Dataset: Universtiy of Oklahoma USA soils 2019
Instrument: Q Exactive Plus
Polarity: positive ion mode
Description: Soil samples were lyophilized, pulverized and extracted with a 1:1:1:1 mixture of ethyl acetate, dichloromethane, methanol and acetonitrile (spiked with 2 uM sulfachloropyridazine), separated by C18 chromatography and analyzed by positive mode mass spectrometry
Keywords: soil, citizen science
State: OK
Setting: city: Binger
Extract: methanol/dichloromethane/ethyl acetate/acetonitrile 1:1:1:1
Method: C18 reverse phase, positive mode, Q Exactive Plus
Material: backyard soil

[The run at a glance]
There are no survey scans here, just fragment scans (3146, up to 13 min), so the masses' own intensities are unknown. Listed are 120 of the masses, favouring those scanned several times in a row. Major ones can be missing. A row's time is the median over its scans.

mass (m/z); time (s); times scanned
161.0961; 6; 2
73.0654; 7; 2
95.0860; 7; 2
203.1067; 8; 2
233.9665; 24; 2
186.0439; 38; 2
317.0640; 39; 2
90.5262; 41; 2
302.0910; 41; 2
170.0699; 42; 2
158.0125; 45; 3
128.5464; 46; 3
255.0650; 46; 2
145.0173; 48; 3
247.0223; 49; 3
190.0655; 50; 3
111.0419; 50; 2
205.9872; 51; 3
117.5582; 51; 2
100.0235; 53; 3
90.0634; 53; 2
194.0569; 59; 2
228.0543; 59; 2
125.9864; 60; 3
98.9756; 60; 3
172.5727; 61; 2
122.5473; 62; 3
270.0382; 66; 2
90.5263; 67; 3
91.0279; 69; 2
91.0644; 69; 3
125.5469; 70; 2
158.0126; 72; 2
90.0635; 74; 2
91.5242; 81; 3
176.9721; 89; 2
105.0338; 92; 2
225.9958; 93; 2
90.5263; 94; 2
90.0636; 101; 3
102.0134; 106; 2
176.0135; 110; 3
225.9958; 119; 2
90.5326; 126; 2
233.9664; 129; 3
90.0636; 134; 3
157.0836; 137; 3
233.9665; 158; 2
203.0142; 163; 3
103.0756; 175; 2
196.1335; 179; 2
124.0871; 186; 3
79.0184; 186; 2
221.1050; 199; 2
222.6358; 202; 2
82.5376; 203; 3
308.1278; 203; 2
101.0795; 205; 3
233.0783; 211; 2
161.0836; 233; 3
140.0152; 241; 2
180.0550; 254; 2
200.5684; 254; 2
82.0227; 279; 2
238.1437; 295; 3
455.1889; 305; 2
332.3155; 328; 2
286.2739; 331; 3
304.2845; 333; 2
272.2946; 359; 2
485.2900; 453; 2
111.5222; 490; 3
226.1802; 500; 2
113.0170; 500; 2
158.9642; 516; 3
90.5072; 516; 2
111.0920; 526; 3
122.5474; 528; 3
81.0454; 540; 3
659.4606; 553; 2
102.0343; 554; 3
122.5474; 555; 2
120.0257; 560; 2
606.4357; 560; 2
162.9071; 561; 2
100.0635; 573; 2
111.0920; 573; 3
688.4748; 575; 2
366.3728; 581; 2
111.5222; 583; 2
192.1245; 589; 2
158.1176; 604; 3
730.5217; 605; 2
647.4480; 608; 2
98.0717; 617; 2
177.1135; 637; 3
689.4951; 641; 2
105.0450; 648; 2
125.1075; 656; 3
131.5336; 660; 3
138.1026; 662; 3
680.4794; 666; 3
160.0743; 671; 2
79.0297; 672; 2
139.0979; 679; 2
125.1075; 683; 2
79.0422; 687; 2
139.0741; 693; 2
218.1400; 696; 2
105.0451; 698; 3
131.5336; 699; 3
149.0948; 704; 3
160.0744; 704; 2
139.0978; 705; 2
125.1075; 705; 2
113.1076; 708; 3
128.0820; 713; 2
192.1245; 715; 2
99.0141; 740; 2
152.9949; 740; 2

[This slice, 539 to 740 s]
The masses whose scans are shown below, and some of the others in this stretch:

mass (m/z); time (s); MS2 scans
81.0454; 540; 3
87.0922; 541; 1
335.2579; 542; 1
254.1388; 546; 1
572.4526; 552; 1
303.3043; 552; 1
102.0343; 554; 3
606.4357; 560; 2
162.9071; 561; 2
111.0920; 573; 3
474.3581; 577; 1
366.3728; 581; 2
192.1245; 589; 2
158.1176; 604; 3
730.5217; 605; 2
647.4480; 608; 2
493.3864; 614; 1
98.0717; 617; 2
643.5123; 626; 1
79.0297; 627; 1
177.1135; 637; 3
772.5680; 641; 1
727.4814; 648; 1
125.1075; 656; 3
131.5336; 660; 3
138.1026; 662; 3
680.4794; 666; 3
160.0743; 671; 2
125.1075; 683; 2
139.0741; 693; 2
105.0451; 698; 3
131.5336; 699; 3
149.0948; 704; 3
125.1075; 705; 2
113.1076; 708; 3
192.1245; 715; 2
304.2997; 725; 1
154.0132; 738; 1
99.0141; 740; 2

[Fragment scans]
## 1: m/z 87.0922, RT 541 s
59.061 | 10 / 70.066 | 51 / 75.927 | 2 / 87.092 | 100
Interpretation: C4H11N2+; most likely C4H10N2 as [M+H]+. No structure assigned. (p = 0.95).
Structure candidates for C4H10N2 [M+H]+, most likely first: 0.34 Piperazine, C1CNCCN1 | 0.20 pyrrolidin-3-amine, NC1CCNC1 | 0.46 something else
Annotated peaks: m/z 59.061 C2H7N2+ | m/z 70.066 C4H8N+ | m/z 87.092 precursor

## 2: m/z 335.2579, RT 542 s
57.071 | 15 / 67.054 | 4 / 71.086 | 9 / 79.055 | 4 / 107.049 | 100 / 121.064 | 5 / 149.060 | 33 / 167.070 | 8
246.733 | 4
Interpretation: C21H35O3+; most likely C21H34O3 as [M+H]+. No structure assigned. (p = 0.99).
Annotated peaks: m/z 57.071 C4H9+ | m/z 71.086 C5H11+ | m/z 107.049 C7H7O+ | m/z 121.064 C8H9O+ | m/z 149.060 C9H9O2+ | m/z 167.070 C9H11O3+

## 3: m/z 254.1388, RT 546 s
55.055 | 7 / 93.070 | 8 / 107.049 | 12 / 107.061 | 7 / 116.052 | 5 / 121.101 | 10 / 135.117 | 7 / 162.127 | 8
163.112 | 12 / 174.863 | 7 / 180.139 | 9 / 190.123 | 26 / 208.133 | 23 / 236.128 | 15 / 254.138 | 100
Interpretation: Ion formula C13H20NO4+; adduct and structure open. (p = 0.99).
Annotated peaks: m/z 55.055 C4H7+ | m/z 93.070 C7H9+ | m/z 107.049 C7H7O+ | m/z 121.101 C9H13+ | m/z 135.117 C10H15+ | m/z 163.112 C11H15O+ | m/z 180.139 C11H18NO+ | m/z 190.123 C12H16NO+ | m/z 208.133 C12H18NO2+ | m/z 236.128 C13H18NO3+ | m/z 254.138 precursor

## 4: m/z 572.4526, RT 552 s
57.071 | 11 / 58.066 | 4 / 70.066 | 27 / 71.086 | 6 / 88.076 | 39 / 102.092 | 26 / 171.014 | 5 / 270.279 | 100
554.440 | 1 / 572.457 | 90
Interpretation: Level 4: C32H61NO7 | [M+H]+.
Annotated peaks: m/z 57.071 C4H9+ | m/z 70.066 C4H8N+ | m/z 71.086 C5H11+ | m/z 88.076 C4H10NO+ | m/z 102.092 C5H12NO+ | m/z 270.279 C17H36NO+ | m/z 572.457 precursor

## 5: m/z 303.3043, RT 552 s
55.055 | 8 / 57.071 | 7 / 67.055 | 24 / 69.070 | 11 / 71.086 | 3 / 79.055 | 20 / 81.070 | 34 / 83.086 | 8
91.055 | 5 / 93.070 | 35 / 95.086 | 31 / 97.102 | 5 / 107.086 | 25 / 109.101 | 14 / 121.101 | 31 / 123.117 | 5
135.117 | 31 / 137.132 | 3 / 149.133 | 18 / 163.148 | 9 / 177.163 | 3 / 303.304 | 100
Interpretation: Ion formula C22H39+; adduct and structure open. (p = 0.98).
Structure candidates for C22H40O [M+H-H2O]+, most likely first: 0.05 2-ethyl-3-[(2Z,5Z)-octadeca-2,5-dienyl]oxirane, CCCCCCCCCCCCC=CCC=CCC1OC1CC | 0.03 CCC=CCC=CCC=CC(O)CCCCCCCCCCC (in silico) | 0.03 2-dodecyl-3-[(2Z,5Z)-octa-2,5-dienyl]oxirane, CCC=CCC=CCC1OC1CCCCCCCCCCCC | 0.89 something else
Annotated peaks: m/z 55.055 C4H7+ | m/z 57.071 C4H9+ | m/z 67.055 C5H7+ | m/z 69.070 C5H9+ | m/z 71.086 C5H11+ | m/z 79.055 C6H7+ | m/z 81.070 C6H9+ | m/z 83.086 C6H11+ | m/z 91.055 C7H7+ | m/z 93.070 C7H9+ | m/z 95.086 C7H11+ | m/z 97.102 C7H13+ | m/z 107.086 C8H11+ | m/z 109.101 C8H13+ | m/z 121.101 C9H13+ | m/z 123.117 C9H15+ | m/z 135.117 C10H15+ | m/z 137.132 C10H17+ | m/z 149.133 C11H17+ | m/z 163.148 C12H19+ | m/z 177.163 C13H21+ | m/z 303.304 precursor

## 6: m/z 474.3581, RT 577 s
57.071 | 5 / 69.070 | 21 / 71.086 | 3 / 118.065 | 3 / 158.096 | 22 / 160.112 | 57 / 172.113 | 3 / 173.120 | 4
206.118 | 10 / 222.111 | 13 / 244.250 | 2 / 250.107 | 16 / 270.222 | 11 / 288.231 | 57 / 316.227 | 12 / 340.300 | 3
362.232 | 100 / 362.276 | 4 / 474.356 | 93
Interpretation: Ion formula C29H48NO4+; adduct and structure open. (p = 0.97).
Annotated peaks: m/z 57.071 C4H9+ | m/z 69.070 C5H9+ | m/z 158.096 C11H12N+ | m/z 160.112 C11H14N+ | m/z 206.118 C12H16NO2+ | m/z 222.111 C12H16NO3+ | m/z 250.107 C13H16NO4+ | m/z 270.222 C19H28N+ | m/z 288.231 C19H30NO+ | m/z 316.227 C20H30NO2+ | m/z 362.232 C21H32NO4+ | m/z 474.356 precursor

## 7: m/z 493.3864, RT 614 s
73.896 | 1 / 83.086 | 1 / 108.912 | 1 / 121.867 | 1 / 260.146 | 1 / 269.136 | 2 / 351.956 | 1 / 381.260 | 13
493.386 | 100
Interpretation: Best ion formula, uncertain: C28H54NaO5+. (p = 0.51).
Annotated peaks: m/z 83.086 C6H11+ | m/z 269.136 C12H22NaO5+ | m/z 381.260 C20H38NaO5+ | m/z 493.386 precursor

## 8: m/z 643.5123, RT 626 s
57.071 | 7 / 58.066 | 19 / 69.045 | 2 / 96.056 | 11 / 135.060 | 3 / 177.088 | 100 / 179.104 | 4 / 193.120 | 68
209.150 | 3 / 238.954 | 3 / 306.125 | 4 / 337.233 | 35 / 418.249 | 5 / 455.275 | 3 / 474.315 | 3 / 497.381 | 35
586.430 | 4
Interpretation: By mass alone: 58.066 C3H8N+, 57.071 C4H9+. No confident formula. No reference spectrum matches.

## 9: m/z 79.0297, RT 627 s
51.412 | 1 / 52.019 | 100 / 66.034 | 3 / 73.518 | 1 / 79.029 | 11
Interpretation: C4H3N2+; most likely C4H2N2 as [M+H]+. No structure assigned. This scan alone may not settle the call. (p = 0.89).
Annotated peaks: m/z 52.019 C3H2N+ | m/z 79.029 precursor

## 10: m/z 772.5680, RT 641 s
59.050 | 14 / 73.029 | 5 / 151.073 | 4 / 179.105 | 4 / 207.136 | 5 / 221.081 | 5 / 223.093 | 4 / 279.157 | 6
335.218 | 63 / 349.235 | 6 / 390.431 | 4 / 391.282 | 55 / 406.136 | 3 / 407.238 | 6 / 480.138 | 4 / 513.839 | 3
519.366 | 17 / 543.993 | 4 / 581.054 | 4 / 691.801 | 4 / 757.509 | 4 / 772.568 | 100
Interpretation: By mass alone: 73.029 C3H5O2+, 59.050 C3H7O+. No confident formula. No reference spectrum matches.

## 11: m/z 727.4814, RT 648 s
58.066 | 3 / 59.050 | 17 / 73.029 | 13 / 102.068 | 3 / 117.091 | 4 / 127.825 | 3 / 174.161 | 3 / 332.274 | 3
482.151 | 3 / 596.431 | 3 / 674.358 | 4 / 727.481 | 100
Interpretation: By mass alone: 174.161 C8H20N3O+, 73.029 C3H5O2+, 59.050 C3H7O+, 58.066 C3H8N+. No confident formula. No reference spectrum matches.

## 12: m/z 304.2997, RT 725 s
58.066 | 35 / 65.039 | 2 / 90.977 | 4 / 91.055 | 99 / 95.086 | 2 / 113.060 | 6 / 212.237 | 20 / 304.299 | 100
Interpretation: Ion formula C21H38N+; adduct and structure open. (p = 1.00). Likely class: Benzene and substituted derivatives.
Annotated peaks: m/z 58.066 C3H8N+ | m/z 91.055 C7H7+ | m/z 212.237 C14H30N+ | m/z 304.299 precursor

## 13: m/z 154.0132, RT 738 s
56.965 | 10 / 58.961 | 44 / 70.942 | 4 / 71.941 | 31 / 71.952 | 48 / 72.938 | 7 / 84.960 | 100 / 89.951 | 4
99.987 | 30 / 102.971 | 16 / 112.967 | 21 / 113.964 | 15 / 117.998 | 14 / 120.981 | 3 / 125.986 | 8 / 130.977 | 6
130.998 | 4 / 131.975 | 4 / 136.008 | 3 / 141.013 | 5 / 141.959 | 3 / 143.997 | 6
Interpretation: Likely inorganic or metal-containing ion. (p = 0.80)

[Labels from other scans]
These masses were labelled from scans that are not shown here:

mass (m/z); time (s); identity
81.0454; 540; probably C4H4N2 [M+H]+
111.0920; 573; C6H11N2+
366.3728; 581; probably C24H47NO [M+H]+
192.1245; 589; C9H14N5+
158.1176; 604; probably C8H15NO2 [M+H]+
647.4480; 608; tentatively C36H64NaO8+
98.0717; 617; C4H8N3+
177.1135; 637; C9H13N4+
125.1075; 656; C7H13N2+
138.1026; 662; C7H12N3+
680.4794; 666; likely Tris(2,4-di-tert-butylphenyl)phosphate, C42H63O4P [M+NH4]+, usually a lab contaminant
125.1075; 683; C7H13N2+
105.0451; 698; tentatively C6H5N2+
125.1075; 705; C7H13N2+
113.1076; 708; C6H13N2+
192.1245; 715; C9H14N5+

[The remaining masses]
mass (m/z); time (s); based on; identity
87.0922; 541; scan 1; probably C4H10N2 [M+H]+
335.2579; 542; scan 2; probably C21H34O3 [M+H]+
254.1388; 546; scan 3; C13H20NO4+
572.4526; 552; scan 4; probably C32H61NO7 [M+H]+
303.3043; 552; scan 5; C22H39+
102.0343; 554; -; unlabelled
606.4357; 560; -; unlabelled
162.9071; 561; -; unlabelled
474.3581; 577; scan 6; C29H48NO4+
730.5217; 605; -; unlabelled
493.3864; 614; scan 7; tentatively C28H54NaO5+
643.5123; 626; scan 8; unlabelled
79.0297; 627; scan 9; probably C4H2N2 [M+H]+
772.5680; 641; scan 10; unlabelled
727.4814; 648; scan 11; unlabelled
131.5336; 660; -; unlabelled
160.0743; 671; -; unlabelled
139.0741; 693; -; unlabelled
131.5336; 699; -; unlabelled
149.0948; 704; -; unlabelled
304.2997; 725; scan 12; C21H38N+
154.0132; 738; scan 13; probably an inorganic or metal-containing ion
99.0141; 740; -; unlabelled